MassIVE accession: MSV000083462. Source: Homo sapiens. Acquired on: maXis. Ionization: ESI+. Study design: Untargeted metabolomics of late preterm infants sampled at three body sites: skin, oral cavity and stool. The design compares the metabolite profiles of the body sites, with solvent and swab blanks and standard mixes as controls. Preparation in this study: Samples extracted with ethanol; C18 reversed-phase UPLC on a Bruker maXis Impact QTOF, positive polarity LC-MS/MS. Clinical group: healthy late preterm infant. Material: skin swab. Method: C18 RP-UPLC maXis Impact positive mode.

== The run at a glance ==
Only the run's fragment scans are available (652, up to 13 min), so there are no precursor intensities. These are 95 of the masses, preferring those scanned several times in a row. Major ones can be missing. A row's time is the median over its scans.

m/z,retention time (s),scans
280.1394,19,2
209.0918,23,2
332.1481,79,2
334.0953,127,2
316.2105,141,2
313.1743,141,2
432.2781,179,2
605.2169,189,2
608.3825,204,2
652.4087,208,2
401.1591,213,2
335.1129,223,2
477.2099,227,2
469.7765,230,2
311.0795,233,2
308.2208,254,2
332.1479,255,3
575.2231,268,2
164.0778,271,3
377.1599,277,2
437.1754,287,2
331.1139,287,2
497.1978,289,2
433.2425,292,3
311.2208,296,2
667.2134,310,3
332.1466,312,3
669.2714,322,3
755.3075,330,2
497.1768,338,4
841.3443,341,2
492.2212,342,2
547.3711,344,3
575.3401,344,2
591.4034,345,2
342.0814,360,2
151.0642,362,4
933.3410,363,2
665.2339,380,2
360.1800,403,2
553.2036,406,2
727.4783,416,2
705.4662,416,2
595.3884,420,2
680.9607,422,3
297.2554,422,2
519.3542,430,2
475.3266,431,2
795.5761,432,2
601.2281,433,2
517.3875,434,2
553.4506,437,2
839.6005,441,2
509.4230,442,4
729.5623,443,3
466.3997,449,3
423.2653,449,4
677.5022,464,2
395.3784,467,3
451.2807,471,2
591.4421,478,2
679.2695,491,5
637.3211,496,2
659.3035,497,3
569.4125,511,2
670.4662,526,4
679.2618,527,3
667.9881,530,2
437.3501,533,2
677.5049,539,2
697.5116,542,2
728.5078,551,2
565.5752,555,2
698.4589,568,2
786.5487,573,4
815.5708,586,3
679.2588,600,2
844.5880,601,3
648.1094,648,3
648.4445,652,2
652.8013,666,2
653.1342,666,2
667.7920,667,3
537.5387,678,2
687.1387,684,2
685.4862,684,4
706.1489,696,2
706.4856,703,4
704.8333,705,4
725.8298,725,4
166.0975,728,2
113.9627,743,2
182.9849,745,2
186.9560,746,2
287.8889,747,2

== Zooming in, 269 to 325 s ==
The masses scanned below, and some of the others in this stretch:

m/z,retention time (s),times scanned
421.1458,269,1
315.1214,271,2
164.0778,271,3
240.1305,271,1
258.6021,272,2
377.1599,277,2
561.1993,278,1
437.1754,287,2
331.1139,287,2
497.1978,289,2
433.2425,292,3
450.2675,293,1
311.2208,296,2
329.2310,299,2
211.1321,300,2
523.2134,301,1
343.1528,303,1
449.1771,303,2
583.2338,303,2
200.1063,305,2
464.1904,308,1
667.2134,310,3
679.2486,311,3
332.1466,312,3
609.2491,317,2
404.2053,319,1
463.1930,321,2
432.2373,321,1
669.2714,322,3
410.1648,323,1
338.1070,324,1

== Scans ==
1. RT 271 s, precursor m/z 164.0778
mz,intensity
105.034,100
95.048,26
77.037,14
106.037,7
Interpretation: Composition C10H11O2+; not identified further. The selected precursor is its M+1 isotope peak.

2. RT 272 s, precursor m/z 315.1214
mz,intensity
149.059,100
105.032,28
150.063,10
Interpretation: Likely Diethylene glycol dibenzoate, O=C(OCCOCCOC(=O)c1ccccc1)c1ccccc1 (C18H18O5, [M+H]+). A better scan would help confirm this.
Annotated peaks:
149.059 C9H9O2+ (*CCOC(=O)c1ccccc1)
105.032 C7H5O+ benzoyl
Ranked candidates for C18H18O5 [M+H]+:
Diethylene glycol dibenzoate, O=C(OCCOCCOC(=O)c1ccccc1)c1ccccc1: 0.73
other: 0.27

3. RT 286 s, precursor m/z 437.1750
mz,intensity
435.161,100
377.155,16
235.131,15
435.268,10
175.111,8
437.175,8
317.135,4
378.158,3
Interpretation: Ion C20H30NaO9+, likely [M+Na]+ of C20H30O9; structure open.

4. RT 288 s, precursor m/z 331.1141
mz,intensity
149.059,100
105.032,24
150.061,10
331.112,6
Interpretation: Ion C16H20NaO6+, likely [M+Na]+ of C16H20O6; structure open.
Annotated peaks:
331.112 precursor
149.059 C9H9O2+
Ranked candidates for C16H20O6 [M+Na]+:
2-[2-(2-prop-2-enoyloxyethoxy)ethoxy]ethyl benzoate, C=CC(=O)OCCOCCOCCOC(=O)c1ccccc1: 0.09
CCOC(=O)CC1(C2(c3ccccc3)OCCO2)OCCO1: 0.08
other: 0.83

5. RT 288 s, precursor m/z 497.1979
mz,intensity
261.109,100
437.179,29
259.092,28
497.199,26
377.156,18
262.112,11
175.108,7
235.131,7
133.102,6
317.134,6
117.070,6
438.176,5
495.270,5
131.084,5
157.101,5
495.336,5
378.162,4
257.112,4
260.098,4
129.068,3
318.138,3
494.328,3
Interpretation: Tentative composition C22H34NaO11+. A better scan would help confirm this.
Annotated peaks:
497.199 precursor
317.134 C16H22NaO5+
259.092 C13H16NaO4+
175.108 C10H16NaO+
157.101 C12H13+
131.084 C10H11+
117.070 C9H9+

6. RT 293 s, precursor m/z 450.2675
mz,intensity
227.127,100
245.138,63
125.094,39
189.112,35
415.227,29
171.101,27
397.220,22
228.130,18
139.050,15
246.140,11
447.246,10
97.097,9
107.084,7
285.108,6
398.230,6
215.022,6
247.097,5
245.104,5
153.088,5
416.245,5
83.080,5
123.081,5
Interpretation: Tentative composition C21H40NO9+.
Annotated peaks:
415.227 C21H35O8+ (H2O + NH3 lost)
397.220 C21H33O7+ (2 H2O + NH3 lost)
247.097 C14H15O4+
245.138 C12H21O5+
227.127 C12H19O4+
189.112 C9H17O4+
171.101 C9H15O3+
153.088 C9H13O2+
125.094 C8H13O+
123.081 C8H11O+
107.084 C8H11+

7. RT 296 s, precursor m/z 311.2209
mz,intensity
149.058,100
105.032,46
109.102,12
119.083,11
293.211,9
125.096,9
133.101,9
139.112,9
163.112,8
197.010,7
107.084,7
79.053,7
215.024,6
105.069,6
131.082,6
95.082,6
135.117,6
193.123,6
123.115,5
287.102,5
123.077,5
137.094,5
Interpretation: Ion C18H31O4+, likely [M+H]+ of C18H30O4; structure open.
Annotated peaks:
293.211 C18H29O3+ (H2O lost)
193.123 C12H17O2+
163.112 C11H15O+
149.058 C9H9O2+
139.112 C9H15O+
137.094 C9H13O+
135.117 C10H15+
133.101 C10H13+
125.096 C8H13O+
123.115 C9H15+
119.083 C9H11+
109.102 C8H13+
107.084 C8H11+
105.069 C8H9+
105.032 C7H5O+
79.053 C6H7+

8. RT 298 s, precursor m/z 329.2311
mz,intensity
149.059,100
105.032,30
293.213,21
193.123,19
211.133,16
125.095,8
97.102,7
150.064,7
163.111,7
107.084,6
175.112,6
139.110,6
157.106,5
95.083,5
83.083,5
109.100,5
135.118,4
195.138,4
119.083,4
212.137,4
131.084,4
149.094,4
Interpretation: Tentatively the lipid FA 18:2;O3 (C18H32O5, [M+H]+).
Annotated peaks:
293.213 C18H29O3+ (2 H2O lost)
211.133 C12H19O3+
175.112 C12H15O+
163.111 C11H15O+
149.059 C9H9O2+
139.110 C9H15O+
135.118 C10H15+
125.095 C8H13O+
109.100 C8H13+
107.084 C8H11+
105.032 C7H5O+
97.102 C7H13+

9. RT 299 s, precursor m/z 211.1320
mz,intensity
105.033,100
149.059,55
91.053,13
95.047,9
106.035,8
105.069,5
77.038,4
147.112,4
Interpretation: Ion C12H19O3+, likely [M+H]+ of C12H18O3; structure open. A better scan would help confirm this.
Annotated peaks:
149.059 C9H9O2+
105.069 C8H9+
105.033 C7H5O+
91.053 C7H7+
77.038 C6H5+

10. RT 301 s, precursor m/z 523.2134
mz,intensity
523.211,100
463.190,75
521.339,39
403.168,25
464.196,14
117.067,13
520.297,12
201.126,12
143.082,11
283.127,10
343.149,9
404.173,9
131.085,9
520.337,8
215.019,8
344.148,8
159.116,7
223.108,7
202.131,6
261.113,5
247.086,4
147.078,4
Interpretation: Ion C24H36NaO11+, likely [M+Na]+ of C24H36O11; structure open.
Annotated peaks:
523.211 precursor
463.190 C22H32NaO9+ (C2H4O2 lost)
403.168 C20H28NaO7+
343.149 C18H24NaO5+
283.127 C16H20NaO3+
261.113 C15H17O4+
223.108 C14H16NaO+
215.019 C8H7O7+
201.126 C14H17O+
159.116 C12H15+
131.085 C10H11+

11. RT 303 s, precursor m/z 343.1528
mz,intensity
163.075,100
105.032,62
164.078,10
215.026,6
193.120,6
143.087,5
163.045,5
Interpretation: [M+H]+ of C20H22O5; best candidate, uncertain: Di(propylene glycol) dibenzoate, CC(COCC(C)OC(=O)c1ccccc1)OC(=O)c1ccccc1. Class: Benzene and substituted derivatives.
Annotated peaks:
193.120 C12H17O2+
163.075 C10H11O2+
105.032 C7H5O+
Ranked candidates for C20H22O5 [M+H]+:
Di(propylene glycol) dibenzoate, CC(COCC(C)OC(=O)c1ccccc1)OC(=O)c1ccccc1: 0.61
2-(2-benzoyloxypropoxy)propyl benzoate, CC(COC(=O)c1ccccc1)OCC(C)OC(=O)c1ccccc1: 0.11
3-(3-benzoyloxypropoxy)propyl benzoate, O=C(OCCCOCCCOC(=O)c1ccccc1)c1ccccc1: 0.10
2-(1-benzoyloxypropan-2-yloxy)propyl benzoate, CC(COC(=O)c1ccccc1)OC(C)COC(=O)c1ccccc1: 0.09
other: 0.09

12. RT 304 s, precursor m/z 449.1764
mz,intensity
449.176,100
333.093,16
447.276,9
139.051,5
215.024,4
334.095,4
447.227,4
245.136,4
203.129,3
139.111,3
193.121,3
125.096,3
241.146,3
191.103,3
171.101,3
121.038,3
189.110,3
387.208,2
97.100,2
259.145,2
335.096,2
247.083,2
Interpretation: Tentative composition C21H30NaO9+. A better scan would help confirm this.
Annotated peaks:
449.176 precursor
333.093 C15H18NaO7+
247.083 C10H15O7+
203.129 C10H19O4+
189.110 C9H17O4+
171.101 C9H15O3+
139.111 C9H15O+
125.096 C8H13O+
97.100 C7H13+

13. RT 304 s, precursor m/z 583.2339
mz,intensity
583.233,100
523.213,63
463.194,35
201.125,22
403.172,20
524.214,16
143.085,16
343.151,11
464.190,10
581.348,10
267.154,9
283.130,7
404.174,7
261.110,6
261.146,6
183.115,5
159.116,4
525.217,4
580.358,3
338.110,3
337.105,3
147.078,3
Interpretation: Tentative composition C26H40NaO13+.
Annotated peaks:
583.233 precursor
523.213 C24H36NaO11+ (C2H4O2 lost)
403.172 C20H28NaO7+
343.151 C18H24NaO5+
337.105 C11H22NaO10+
267.154 C13H24NaO4+
159.116 C12H15+
143.085 C11H11+

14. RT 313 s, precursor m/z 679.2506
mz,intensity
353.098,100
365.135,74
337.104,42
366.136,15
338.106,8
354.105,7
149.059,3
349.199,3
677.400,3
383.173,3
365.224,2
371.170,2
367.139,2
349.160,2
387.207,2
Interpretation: Formula candidates: C40H39O10+, score 0.09.

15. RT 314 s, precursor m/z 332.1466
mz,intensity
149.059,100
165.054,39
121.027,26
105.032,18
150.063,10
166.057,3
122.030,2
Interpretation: Likely Diethylene glycol dibenzoate, O=C(OCCOCCOC(=O)c1ccccc1)c1ccccc1 (C18H18O5, [M+NH4]+). Class: Benzene and substituted derivatives. A better scan would help confirm this.
Annotated peaks:
165.054 C9H9O3+ (*OCCOC(=O)c1ccccc1)
149.059 C9H9O2+ (*CCOC(=O)c1ccccc1)
121.027 C7H5O2+ (*OC(=O)c1ccccc1)
105.032 C7H5O+ benzoyl
Ranked candidates for C18H18O5 [M+NH4]+:
Diethylene glycol dibenzoate, O=C(OCCOCCOC(=O)c1ccccc1)c1ccccc1: 0.81
other: 0.19

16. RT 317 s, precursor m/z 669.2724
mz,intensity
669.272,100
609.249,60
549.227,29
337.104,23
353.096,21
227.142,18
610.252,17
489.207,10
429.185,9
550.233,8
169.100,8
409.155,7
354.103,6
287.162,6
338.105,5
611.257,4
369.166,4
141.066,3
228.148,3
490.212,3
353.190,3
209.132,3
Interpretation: Tentative composition C30H46NaO15+.
Annotated peaks:
669.272 precursor
609.249 C28H42NaO13+ (C2H4O2 lost)
489.207 C24H34NaO9+
429.185 C22H30NaO7+
409.155 C13H29O14+
369.166 C20H26NaO5+
209.132 C16H17+
169.100 C13H13+

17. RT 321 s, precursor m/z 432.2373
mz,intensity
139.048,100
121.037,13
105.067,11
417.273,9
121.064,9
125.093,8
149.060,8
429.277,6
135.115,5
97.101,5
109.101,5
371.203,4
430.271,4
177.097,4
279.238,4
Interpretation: Composition C24H34NO6+; not identified further. A better scan would help confirm this.
Annotated peaks:
149.060 C9H9O2+
135.115 C10H15+
121.064 C8H9O+
109.101 C8H13+
97.101 C7H13+

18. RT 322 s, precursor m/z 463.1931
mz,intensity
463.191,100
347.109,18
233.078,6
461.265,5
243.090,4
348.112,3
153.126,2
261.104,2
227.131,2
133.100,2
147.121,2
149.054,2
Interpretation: Tentative composition C22H32NaO9+.
Annotated peaks:
463.191 precursor
347.109 C16H20NaO7+
153.126 C10H17O+
133.100 C10H13+

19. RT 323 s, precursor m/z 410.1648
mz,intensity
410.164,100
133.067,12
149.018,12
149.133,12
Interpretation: Tentative composition C22H26NaO6+. The selected precursor is its M+1 isotope peak.

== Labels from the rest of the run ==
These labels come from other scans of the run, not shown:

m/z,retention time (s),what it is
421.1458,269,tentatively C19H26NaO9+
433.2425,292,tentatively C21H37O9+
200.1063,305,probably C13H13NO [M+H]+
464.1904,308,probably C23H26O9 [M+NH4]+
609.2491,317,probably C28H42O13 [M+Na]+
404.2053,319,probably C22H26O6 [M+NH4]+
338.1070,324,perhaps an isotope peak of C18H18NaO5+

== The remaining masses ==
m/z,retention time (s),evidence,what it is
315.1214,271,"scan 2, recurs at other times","likely Diethylene glycol dibenzoate, C18H18O5 [M+H]+, usually a lab contaminant (perhaps background, or a peak's tail)"
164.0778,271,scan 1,perhaps an isotope peak of C10H11O2+
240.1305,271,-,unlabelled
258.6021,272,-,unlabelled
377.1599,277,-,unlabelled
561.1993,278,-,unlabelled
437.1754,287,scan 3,probably C20H30O9 [M+Na]+
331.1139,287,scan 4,probably C16H20O6 [M+Na]+
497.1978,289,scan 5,tentatively C22H34NaO11+
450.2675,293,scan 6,tentatively C21H40NO9+
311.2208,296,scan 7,probably C18H30O4 [M+H]+
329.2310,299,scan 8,"tentatively FA 18:2;O3, C18H32O5 [M+H]+"
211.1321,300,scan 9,probably C12H18O3 [M+H]+
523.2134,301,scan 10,probably C24H36O11 [M+Na]+
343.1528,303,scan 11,"tentatively Di(propylene glycol) dibenzoate, C20H22O5 [M+H]+, usually a lab contaminant"
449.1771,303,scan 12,tentatively C21H30NaO9+
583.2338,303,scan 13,tentatively C26H40NaO13+
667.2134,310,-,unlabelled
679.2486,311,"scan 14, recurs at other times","unlabelled (perhaps background, or a peak's tail)"
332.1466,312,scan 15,"likely Diethylene glycol dibenzoate, C18H18O5 [M+NH4]+, usually a lab contaminant"
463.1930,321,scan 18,tentatively C22H32NaO9+
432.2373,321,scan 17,probably C24H34NO6+
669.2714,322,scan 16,tentatively C30H46NaO15+
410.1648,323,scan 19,perhaps an isotope peak of C22H26NaO6+